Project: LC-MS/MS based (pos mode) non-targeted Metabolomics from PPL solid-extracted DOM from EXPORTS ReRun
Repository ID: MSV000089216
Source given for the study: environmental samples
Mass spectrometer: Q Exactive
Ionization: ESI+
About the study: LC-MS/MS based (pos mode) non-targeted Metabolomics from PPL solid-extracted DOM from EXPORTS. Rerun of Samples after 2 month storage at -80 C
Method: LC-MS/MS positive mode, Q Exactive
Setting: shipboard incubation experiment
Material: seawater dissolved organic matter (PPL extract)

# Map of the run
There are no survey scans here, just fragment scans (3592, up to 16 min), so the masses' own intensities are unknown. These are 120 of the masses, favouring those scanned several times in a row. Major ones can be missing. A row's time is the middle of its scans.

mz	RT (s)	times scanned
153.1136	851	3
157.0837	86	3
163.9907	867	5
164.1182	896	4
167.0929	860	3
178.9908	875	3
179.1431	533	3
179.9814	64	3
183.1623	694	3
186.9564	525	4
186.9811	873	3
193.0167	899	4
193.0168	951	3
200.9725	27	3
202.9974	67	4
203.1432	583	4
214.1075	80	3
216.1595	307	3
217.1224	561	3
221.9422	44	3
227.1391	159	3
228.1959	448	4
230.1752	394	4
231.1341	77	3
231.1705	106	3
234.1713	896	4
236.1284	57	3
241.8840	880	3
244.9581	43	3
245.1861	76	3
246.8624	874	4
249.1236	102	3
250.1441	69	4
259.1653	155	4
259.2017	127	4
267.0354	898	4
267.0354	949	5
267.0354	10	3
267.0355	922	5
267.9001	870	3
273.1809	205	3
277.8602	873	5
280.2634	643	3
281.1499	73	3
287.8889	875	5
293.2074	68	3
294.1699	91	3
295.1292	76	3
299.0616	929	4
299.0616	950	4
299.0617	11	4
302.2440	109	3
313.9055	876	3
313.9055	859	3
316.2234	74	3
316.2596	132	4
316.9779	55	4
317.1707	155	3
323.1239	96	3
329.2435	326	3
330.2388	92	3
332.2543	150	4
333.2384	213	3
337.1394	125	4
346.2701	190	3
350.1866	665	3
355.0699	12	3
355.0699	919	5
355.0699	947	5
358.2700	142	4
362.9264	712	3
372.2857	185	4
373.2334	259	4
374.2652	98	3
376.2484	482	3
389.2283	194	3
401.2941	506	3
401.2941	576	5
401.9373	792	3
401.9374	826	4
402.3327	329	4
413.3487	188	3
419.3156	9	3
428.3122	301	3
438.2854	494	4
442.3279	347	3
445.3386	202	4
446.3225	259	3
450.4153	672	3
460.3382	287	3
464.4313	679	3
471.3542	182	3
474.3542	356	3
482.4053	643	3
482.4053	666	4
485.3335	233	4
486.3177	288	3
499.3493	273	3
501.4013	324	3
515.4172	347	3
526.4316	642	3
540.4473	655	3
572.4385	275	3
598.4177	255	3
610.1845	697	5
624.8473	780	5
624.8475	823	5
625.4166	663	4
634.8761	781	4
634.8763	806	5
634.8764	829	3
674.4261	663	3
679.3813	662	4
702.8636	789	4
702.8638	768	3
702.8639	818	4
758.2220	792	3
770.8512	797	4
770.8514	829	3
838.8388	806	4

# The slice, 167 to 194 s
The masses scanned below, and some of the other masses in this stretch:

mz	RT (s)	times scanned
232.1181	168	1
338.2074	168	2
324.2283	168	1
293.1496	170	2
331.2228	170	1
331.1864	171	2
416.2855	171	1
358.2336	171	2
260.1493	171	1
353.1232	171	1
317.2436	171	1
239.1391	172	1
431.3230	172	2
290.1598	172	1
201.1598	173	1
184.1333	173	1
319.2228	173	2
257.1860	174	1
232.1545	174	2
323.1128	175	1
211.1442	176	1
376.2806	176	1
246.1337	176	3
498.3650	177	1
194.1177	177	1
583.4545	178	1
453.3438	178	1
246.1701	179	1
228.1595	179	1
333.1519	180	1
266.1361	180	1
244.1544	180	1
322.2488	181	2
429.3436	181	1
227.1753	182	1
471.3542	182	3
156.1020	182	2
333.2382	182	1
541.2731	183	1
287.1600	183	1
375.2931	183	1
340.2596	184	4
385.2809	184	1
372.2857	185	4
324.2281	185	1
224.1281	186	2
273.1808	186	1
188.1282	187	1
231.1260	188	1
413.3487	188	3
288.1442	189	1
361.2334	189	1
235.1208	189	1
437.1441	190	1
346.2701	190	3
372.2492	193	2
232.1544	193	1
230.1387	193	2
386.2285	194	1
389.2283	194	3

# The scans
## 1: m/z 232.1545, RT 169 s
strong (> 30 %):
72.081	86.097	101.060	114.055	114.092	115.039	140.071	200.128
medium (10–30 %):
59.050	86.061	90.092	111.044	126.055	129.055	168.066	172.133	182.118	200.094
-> The ion is C11H22NO4+.
Peak assignments:
  59.050 C3H7O+ loss of C8H15NO3
  72.081 C4H10N+ loss of C7H12O4
  86.061 C4H8NO+ loss of C7H14O3
  86.097 C5H12N+ loss of C6H10O4
  90.092 C4H12NO+ loss of C7H10O3
  101.060 C5H9O2+ loss of C6H13NO2
  111.044 C6H7O2+
  114.055 C5H8NO2+ loss of C6H14O2
  114.092 C6H12NO+ loss of C5H10O3
  115.039 C5H7O3+ loss of C6H15NO
  126.055 C6H8NO2+
  129.055 C6H9O3+ loss of C5H13NO
  172.133 C9H18NO2+ loss of C2H4O2
  182.118 C10H16NO2+
  200.128 C10H18NO3+ loss of CH4O

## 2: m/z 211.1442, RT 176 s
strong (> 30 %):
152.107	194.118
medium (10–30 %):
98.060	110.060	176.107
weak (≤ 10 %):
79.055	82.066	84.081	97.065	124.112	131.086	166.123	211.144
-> The ion is C11H19N2O2+.
Peak assignments:
  98.060 C5H8NO+ loss of C6H11NO
  110.060 C6H8NO+ loss of C5H11NO
  152.107 C9H14NO+ loss of C2H5NO
  166.123 C10H16NO+ loss of CH3NO
  176.107 C11H14NO+ loss of H2O + NH3
  194.118 C11H16NO2+ loss of NH3
  211.144 precursor

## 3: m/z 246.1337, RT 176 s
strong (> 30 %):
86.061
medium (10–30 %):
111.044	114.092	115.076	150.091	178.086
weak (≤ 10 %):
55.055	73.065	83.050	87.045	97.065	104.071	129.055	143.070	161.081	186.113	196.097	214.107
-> Likely formula C11H19NO5 ([M+H]+, ion C11H20NO5+). Class: Carboxylic acids and derivatives.
Peak assignments:
  55.055 C4H7+ loss of C7H13NO5
  83.050 C5H7O+ loss of C6H13NO4
  86.061 C4H8NO+ loss of C7H12O4
  104.071 C4H10NO2+ loss of C7H10O3
  111.044 C6H7O2+ loss of C5H13NO3
  114.092 C6H12NO+ loss of C5H8O4
  115.076 C6H11O2+ loss of C5H9NO3
  129.055 C6H9O3+ loss of C5H11NO2
  143.070 C7H11O3+ loss of C4H9NO2
  150.091 C9H12NO+
  178.086 C10H12NO2+
  186.113 C9H16NO3+ loss of C2H4O2
Structure candidates for C11H19NO5 [M+H]+, most likely first:
  0.20 O=C(O)CCCCCC(=O)NCCCC(=O)O (in silico)
  0.80 something else

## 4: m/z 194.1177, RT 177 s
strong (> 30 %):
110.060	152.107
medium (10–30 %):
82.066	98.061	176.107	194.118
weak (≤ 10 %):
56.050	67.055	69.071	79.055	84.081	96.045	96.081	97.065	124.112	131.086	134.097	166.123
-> The ion is C11H16NO2+.
Peak assignments:
  56.050 C3H6N+ loss of C8H10O2
  67.055 C5H7+ loss of C6H9NO2
  69.071 C5H9+ loss of C6H7NO2
  79.055 C6H7+ loss of C5H9NO2
  82.066 C5H8N+ loss of C6H8O2
  96.045 C5H6NO+ loss of C6H10O
  96.081 C6H10N+ loss of C5H6O2
  97.065 C6H9O+ loss of C5H7NO
  98.061 C5H8NO+ loss of C6H8O
  110.060 C6H8NO+ loss of C5H8O
  124.112 C8H14N+ loss of C3H2O2
  131.086 C10H11+ loss of CH5NO2
  134.097 C9H12N+ loss of C2H4O2
  152.107 C9H14NO+ loss of C2H2O
  166.123 C10H16NO+ loss of CO
  176.107 C11H14NO+ loss of H2O
  194.118 precursor

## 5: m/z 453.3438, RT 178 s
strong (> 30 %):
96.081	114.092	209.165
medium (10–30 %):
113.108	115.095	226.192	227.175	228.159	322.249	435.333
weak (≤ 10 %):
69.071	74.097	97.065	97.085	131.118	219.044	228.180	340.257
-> The ion is C24H45N4O4+.
Peak assignments:
  69.071 C5H9+
  96.081 C6H10N+
  113.108 C6H13N2+
  114.092 C6H12NO+
  131.118 C6H15N2O+
  209.165 C12H21N2O+
  226.192 C12H24N3O+
  227.175 C12H23N2O2+
  228.159 C12H22NO3+
  322.249 C18H32N3O2+ loss of C6H13NO2
  435.333 C24H43N4O3+ loss of H2O

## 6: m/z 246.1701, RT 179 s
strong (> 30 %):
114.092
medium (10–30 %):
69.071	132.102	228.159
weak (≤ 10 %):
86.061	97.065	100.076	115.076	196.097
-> The ion is C12H24NO4+.
Peak assignments:
  69.071 C5H9+ loss of C7H15NO4
  86.061 C4H8NO+ loss of C8H16O3
  114.092 C6H12NO+ loss of C6H12O3
  132.102 C6H14NO2+ loss of C6H10O2
  228.159 C12H22NO3+ loss of H2O

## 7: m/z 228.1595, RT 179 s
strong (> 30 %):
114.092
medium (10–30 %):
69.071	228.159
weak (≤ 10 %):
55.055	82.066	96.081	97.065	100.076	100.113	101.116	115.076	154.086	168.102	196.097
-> The ion is C12H22NO3+.
Peak assignments:
  69.071 C5H9+ loss of C7H13NO3
  100.076 C5H10NO+ loss of C7H12O2
  114.092 C6H12NO+ loss of C6H10O2
  168.102 C9H14NO2+ loss of C3H8O
  228.159 precursor

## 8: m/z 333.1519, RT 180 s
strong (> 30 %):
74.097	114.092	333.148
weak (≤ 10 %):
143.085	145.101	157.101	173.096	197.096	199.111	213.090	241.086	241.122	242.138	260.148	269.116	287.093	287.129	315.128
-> Fragments with one fitting formula: 114.092 C6H12NO+, 74.097 C4H12N+.

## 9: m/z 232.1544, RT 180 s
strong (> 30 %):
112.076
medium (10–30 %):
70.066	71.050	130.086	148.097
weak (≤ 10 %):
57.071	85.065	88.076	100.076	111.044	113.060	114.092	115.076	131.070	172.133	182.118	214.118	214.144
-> The ion is C11H22NO4+.
Peak assignments:
  57.071 C4H9+ loss of C7H13NO4
  70.066 C4H8N+ loss of C7H14O4
  71.050 C4H7O+ loss of C7H15NO3
  85.065 C5H9O+ loss of C6H13NO3
  88.076 C4H10NO+ loss of C7H12O3
  100.076 C5H10NO+ loss of C6H12O3
  112.076 C6H10NO+ loss of C5H12O3
  130.086 C6H12NO2+ loss of C5H10O2
  131.070 C6H11O3+ loss of C5H11NO
  148.097 C6H14NO3+ loss of C5H8O
  172.133 C9H18NO2+ loss of C2H4O2
  214.144 C11H20NO3+ loss of H2O

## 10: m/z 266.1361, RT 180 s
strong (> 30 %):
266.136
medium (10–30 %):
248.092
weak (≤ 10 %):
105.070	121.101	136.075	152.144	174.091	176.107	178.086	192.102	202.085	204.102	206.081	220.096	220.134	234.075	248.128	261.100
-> The ion is C12H21NNaO4+. Another ion of the same compound would help confirm this.

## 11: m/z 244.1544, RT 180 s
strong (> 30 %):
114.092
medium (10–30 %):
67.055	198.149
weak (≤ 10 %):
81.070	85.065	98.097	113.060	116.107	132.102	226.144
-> The ion is C12H22NO4+.
Peak assignments:
  67.055 C5H7+ loss of C7H15NO4
  85.065 C5H9O+ loss of C7H13NO3
  114.092 C6H12NO+ loss of C6H10O3
  132.102 C6H14NO2+ loss of C6H8O2
  198.149 C11H20NO2+ loss of CH2O2
  226.144 C12H20NO3+ loss of H2O

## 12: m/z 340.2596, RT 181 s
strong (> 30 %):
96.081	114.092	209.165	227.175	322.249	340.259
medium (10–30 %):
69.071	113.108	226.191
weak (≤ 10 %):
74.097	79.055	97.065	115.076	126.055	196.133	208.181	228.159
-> The ion is C18H34N3O3+.
Peak assignments:
  69.071 C5H9+
  96.081 C6H10N+
  113.108 C6H13N2+
  114.092 C6H12NO+
  196.133 C11H18NO2+ loss of C7H16N2O
  209.165 C12H21N2O+ loss of C6H13NO2
  226.191 C12H24N3O+ loss of C6H10O2
  227.175 C12H23N2O2+ loss of C6H11NO
  228.159 C12H22NO3+ loss of C6H12N2
  322.249 C18H32N3O2+ loss of H2O
  340.259 precursor

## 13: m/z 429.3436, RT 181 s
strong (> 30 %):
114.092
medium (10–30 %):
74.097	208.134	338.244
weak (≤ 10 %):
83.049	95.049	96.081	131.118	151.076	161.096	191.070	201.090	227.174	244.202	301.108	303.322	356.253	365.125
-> Fragments with one fitting formula: 131.118 C6H15N2O+, 114.092 C6H12NO+, 74.097 C4H12N+. Formula candidates: C22H45N4O4+, score 0.09.

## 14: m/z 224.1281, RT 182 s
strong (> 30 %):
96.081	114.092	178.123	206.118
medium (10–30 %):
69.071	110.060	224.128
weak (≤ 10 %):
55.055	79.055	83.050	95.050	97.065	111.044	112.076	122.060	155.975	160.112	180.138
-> The ion is C12H18NO3+.
Peak assignments:
  69.071 C5H9+ loss of C7H9NO3
  79.055 C6H7+ loss of C6H11NO3
  95.050 C6H7O+ loss of C6H11NO2
  96.081 C6H10N+ loss of C6H8O3
  110.060 C6H8NO+ loss of C6H10O2
  111.044 C6H7O2+ loss of C6H11NO
  114.092 C6H12NO+ loss of C6H6O2
  122.060 C7H8NO+ loss of C5H10O2
  160.112 C11H14N+ loss of CH2O2 + H2O
  178.123 C11H16NO+ loss of CH2O2
  180.138 C11H18NO+ loss of CO2
  206.118 C12H16NO2+ loss of H2O
  224.128 precursor

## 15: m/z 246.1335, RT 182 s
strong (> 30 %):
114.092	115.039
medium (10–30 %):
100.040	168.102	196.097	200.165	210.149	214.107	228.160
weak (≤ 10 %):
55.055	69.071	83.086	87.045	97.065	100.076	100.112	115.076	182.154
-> Likely formula C11H19NO5 ([M+H]+, ion C11H20NO5+).
Peak assignments:
  55.055 C4H7+ loss of C7H13NO5
  69.071 C5H9+ loss of C6H11NO5
  83.086 C6H11+ loss of C5H9NO5
  87.045 C4H7O2+ loss of C7H13NO3
  97.065 C6H9O+ loss of C5H11NO4
  100.040 C4H6NO2+ loss of C7H14O3
  100.076 C5H10NO+ loss of C6H10O4
  100.112 C6H14N+ loss of C5H6O5
  114.092 C6H12NO+ loss of C5H8O4
  115.039 C5H7O3+ loss of C6H13NO2
  115.076 C6H11O2+ loss of C5H9NO3
  168.102 C9H14NO2+ loss of C2H6O3
  196.097 C10H14NO3+
  214.107 C10H16NO4+ loss of CH4O

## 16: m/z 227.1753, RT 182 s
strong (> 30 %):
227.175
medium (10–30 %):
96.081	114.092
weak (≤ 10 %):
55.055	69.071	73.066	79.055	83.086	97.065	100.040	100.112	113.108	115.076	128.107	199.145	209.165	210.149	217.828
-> The ion is C12H23N2O2+.
Peak assignments:
  55.055 C4H7+ loss of C8H16N2O2
  69.071 C5H9+ loss of C7H14N2O2
  79.055 C6H7+ loss of C6H16N2O2
  83.086 C6H11+ loss of C6H12N2O2
  96.081 C6H10N+ loss of C6H13NO2
  97.065 C6H9O+ loss of C6H14N2O
  100.040 C4H6NO2+ loss of C8H17N
  100.112 C6H14N+ loss of C6H9NO2
  113.108 C6H13N2+ loss of C6H10O2
  114.092 C6H12NO+ loss of C6H11NO
  115.076 C6H11O2+ loss of C6H12N2
  209.165 C12H21N2O+ loss of H2O
  227.175 precursor

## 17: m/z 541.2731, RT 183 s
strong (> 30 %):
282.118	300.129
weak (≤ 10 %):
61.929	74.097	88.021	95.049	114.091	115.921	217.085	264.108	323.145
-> Likely formula C12H21NO5 ([2M+Na]+, ion C24H42N2NaO10+). Another ion of the same compound would help confirm this.
Peak assignments:
  74.097 C4H12N+
  264.108 C10H18NO7+
  300.129 C10H22NO9+
  323.145 C12H23N2O8+

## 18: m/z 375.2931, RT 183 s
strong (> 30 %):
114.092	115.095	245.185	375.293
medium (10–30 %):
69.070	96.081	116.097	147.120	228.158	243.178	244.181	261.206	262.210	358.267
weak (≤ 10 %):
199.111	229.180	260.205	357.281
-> Precursor loses NH3 to 358.267. Fragments with one fitting formula: 114.092 C6H12NO+, 96.081 C6H10N+, 69.070 C5H9+.

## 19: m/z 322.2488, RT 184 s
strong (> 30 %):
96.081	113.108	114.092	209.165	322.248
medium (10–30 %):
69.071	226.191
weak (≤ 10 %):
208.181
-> Ion formula probably C18H32N3O2+.
Peak assignments:
  69.071 C5H9+
  96.081 C6H10N+
  113.108 C6H13N2+
  114.092 C6H12NO+
  209.165 C12H21N2O+ loss of C6H11NO
  226.191 C12H24N3O+ loss of C6H8O
  322.248 precursor

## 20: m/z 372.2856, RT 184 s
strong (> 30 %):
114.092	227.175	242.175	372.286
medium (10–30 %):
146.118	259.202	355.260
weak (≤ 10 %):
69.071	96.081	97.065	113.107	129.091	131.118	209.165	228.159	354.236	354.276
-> Likely formula C19H37N3O4 ([M+H]+, ion C19H38N3O4+).
Peak assignments:
  69.071 C5H9+
  96.081 C6H10N+
  114.092 C6H12NO+
  129.091 C7H13O2+
  131.118 C6H15N2O+
  146.118 C7H16NO2+
  209.165 C12H21N2O+ loss of C7H17NO3
  227.175 C12H23N2O2+ loss of C7H15NO2
  228.159 C12H22NO3+ loss of C7H16N2O
  242.175 C13H24NO3+ loss of C6H14N2O
  259.202 C13H27N2O3+ loss of C6H11NO
  355.260 C19H35N2O4+ loss of NH3
  372.286 precursor

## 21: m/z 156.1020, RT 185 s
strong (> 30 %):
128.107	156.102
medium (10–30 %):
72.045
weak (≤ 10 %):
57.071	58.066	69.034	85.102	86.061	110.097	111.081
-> The ion is C8H14NO2+.
Peak assignments:
  58.066 C3H8N+ loss of C5H6O2
  69.034 C4H5O+ loss of C4H9NO
  72.045 C3H6NO+ loss of C5H8O
  85.102 C6H13+ loss of C2HNO2
  86.061 C4H8NO+ loss of C4H6O
  110.097 C7H12N+ loss of CH2O2
  128.107 C7H14NO+ loss of CO
  156.102 precursor

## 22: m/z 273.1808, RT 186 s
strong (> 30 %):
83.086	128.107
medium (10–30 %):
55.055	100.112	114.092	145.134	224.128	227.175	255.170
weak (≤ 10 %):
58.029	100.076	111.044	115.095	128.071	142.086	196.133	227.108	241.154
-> Likely formula C13H24N2O4 ([M+H]+, ion C13H25N2O4+).
Peak assignments:
  55.055 C4H7+
  58.029 C2H4NO+
  83.086 C6H11+ loss of C7H14N2O4
  100.076 C5H10NO+ loss of C8H15NO3
  100.112 C6H14N+ loss of C7H11NO4
  111.044 C6H7O2+ loss of C7H18N2O2
  114.092 C6H12NO+ loss of C7H13NO3
  128.071 C6H10NO2+ loss of C7H15NO2
  128.107 C7H14NO+ loss of C6H11NO3
  142.086 C7H12NO2+ loss of C6H13NO2
  145.134 C7H17N2O+ loss of C6H8O3
  196.133 C11H18NO2+ loss of C2H7NO2
  224.128 C12H18NO3+
  227.175 C12H23N2O2+ loss of CH2O2
  255.170 C13H23N2O3+ loss of H2O

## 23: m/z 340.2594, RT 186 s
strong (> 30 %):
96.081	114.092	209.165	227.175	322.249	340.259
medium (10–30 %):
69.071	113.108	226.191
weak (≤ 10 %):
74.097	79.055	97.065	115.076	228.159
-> The ion is C18H34N3O3+.
Peak assignments:
  69.071 C5H9+
  96.081 C6H10N+
  113.108 C6H13N2+
  114.092 C6H12NO+
  209.165 C12H21N2O+ loss of C6H13NO2
  226.191 C12H24N3O+ loss of C6H10O2
  227.175 C12H23N2O2+ loss of C6H11NO
  322.249 C18H32N3O2+ loss of H2O
  340.259 precursor

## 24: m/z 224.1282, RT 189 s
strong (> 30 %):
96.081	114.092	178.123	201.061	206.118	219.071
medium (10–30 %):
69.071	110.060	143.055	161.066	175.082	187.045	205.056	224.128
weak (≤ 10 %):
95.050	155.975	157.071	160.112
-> The ion is C12H18NO3+.
Peak assignments:
  69.071 C5H9+ loss of C7H9NO3
  95.050 C6H7O+ loss of C6H11NO2
  96.081 C6H10N+ loss of C6H8O3
  110.060 C6H8NO+ loss of C6H10O2
  114.092 C6H12NO+ loss of C6H6O2
  160.112 C11H14N+ loss of CH2O2 + H2O
  178.123 C11H16NO+ loss of CH2O2
  206.118 C12H16NO2+ loss of H2O
  224.128 precursor

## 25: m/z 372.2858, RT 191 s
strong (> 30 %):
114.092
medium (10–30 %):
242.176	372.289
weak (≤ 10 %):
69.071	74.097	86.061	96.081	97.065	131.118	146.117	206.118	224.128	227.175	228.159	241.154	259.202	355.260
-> Likely formula C19H37N3O4 ([M+H]+, ion C19H38N3O4+).
Peak assignments:
  69.071 C5H9+
  96.081 C6H10N+
  114.092 C6H12NO+
  146.117 C7H16NO2+
  227.175 C12H23N2O2+ loss of C7H15NO2
  242.176 C13H24NO3+ loss of C6H14N2O
  259.202 C13H27N2O3+ loss of C6H11NO
  372.289 precursor

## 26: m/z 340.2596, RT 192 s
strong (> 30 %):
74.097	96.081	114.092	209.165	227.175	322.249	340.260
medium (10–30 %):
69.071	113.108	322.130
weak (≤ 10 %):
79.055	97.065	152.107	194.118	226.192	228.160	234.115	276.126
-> The ion is C18H34N3O3+.
Peak assignments:
  69.071 C5H9+
  74.097 C4H12N+
  79.055 C6H7+
  96.081 C6H10N+
  97.065 C6H9O+
  113.108 C6H13N2+
  114.092 C6H12NO+
  152.107 C9H14NO+ loss of C9H20N2O2
  194.118 C11H16NO2+ loss of C7H18N2O
  209.165 C12H21N2O+ loss of C6H13NO2
  226.192 C12H24N3O+ loss of C6H10O2
  227.175 C12H23N2O2+ loss of C6H11NO
  228.160 C12H22NO3+ loss of C6H12N2
  322.249 C18H32N3O2+ loss of H2O
  340.260 precursor

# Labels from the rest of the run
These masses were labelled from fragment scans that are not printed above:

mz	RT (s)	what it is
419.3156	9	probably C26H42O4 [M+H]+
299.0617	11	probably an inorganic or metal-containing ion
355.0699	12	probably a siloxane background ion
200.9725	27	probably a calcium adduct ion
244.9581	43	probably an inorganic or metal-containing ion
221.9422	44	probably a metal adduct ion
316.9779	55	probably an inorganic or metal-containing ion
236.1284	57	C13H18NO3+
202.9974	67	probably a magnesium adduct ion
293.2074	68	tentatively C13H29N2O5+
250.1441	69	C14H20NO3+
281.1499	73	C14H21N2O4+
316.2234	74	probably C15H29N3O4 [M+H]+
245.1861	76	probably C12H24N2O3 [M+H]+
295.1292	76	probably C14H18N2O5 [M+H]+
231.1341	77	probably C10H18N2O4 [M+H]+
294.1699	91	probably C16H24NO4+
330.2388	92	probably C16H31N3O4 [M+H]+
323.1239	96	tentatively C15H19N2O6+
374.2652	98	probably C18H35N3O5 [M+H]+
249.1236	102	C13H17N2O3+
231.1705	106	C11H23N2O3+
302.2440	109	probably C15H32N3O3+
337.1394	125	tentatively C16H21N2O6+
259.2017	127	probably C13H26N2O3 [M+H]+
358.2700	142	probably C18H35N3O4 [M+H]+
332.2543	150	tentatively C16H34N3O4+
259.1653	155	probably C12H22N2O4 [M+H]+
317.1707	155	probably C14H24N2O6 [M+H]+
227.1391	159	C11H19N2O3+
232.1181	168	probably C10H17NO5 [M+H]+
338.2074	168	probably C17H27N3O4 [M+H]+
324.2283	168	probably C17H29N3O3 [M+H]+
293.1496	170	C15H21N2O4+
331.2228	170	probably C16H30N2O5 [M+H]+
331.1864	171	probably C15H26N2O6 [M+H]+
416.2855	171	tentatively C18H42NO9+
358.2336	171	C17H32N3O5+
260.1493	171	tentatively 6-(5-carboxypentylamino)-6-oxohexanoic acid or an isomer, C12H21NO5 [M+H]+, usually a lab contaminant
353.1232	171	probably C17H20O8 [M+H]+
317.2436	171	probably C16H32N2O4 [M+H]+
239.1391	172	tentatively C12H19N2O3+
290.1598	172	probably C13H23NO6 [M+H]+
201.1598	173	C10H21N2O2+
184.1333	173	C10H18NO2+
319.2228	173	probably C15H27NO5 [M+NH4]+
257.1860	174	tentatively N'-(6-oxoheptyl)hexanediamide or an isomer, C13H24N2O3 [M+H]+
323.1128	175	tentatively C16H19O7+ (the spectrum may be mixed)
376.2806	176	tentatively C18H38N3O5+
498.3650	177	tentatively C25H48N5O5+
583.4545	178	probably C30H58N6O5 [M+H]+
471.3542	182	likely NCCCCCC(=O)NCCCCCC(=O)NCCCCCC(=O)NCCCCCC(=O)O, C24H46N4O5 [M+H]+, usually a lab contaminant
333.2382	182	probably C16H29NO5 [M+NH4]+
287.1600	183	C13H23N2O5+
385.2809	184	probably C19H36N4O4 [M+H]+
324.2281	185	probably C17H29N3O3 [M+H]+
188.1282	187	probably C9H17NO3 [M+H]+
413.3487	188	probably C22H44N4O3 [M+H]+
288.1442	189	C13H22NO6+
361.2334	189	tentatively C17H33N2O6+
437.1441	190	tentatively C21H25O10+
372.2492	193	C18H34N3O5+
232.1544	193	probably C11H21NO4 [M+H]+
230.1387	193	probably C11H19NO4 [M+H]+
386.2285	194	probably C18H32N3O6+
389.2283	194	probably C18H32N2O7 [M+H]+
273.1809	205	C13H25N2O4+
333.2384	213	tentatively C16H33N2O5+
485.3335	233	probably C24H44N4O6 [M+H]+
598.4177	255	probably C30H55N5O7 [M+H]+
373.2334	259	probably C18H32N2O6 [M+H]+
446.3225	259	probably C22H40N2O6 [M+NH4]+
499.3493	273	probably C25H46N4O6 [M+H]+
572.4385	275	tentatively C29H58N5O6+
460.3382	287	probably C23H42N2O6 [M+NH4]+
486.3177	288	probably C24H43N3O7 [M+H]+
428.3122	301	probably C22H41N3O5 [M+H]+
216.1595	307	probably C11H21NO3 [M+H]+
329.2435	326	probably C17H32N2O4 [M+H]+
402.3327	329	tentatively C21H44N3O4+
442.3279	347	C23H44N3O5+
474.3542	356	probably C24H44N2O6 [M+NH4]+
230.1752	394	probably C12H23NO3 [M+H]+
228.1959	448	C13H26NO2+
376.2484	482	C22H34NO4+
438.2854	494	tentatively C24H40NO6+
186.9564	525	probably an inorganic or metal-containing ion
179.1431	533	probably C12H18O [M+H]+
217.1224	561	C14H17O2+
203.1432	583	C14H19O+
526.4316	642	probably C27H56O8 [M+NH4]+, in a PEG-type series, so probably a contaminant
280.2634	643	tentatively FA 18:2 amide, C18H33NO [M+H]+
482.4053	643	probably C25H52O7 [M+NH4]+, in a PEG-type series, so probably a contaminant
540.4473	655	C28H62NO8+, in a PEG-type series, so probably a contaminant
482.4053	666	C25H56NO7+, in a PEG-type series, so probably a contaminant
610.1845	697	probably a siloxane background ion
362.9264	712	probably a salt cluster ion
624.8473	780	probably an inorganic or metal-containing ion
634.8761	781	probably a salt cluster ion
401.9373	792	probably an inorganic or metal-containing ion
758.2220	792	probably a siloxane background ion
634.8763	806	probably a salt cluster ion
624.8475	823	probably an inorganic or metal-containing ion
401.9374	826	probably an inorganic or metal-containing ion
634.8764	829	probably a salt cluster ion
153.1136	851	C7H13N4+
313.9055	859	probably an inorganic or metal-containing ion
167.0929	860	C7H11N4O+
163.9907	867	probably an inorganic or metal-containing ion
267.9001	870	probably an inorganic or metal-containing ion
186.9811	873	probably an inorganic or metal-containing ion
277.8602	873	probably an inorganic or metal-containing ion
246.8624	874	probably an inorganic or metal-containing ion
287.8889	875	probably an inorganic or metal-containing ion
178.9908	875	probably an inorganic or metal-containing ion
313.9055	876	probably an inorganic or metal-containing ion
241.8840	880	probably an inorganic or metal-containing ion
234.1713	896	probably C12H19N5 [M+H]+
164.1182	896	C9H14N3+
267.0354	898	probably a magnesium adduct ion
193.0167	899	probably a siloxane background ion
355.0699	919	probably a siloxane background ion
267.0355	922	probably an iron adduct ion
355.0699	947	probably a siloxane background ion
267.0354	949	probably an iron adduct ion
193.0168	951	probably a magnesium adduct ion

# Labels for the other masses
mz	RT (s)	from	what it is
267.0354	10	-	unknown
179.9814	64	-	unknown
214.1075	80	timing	probably [M+H-NH3]+ of the molecule that gives 231.1341 (C10H18N2O4)
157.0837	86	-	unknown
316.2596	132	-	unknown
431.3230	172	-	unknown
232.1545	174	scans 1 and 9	C11H22NO4+
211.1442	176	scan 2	C11H19N2O2+
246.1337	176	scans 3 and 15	probably C11H19NO5 [M+H]+
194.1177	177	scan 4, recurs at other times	C11H16NO2+ (perhaps background, or a peak's tail)
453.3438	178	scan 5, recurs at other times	C24H45N4O4+ (perhaps background, or a peak's tail)
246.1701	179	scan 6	C12H24NO4+
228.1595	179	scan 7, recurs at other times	C12H22NO3+ (perhaps background, or a peak's tail)
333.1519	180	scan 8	unknown
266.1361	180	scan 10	probably C12H21NNaO4+
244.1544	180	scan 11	C12H22NO4+
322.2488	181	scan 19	tentatively C18H32N3O2+
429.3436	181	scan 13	unknown
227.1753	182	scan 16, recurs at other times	C12H23N2O2+ (perhaps background, or a peak's tail)
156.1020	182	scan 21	C8H14NO2+
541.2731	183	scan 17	probably C12H21NO5 [2M+Na]+
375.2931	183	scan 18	unknown
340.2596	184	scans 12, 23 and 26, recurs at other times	C18H34N3O3+ (perhaps background, or a peak's tail)
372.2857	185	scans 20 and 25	probably C19H37N3O4 [M+H]+
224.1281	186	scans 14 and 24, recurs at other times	C12H18NO3+ (perhaps background, or a peak's tail)
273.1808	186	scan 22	probably C13H24N2O4 [M+H]+
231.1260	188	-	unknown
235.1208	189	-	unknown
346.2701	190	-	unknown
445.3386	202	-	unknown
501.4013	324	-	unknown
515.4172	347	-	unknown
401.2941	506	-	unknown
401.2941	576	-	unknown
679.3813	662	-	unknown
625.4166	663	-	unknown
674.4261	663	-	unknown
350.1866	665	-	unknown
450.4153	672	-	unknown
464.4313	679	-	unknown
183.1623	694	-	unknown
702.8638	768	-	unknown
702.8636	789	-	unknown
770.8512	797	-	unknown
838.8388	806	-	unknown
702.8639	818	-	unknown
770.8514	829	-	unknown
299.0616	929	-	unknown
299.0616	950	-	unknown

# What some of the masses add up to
- At 77 s, 2 masses probably come from one molecule, C10H18N2O4: 231.1341 [M+H]+ and 214.1075 [M+H-NH3]+.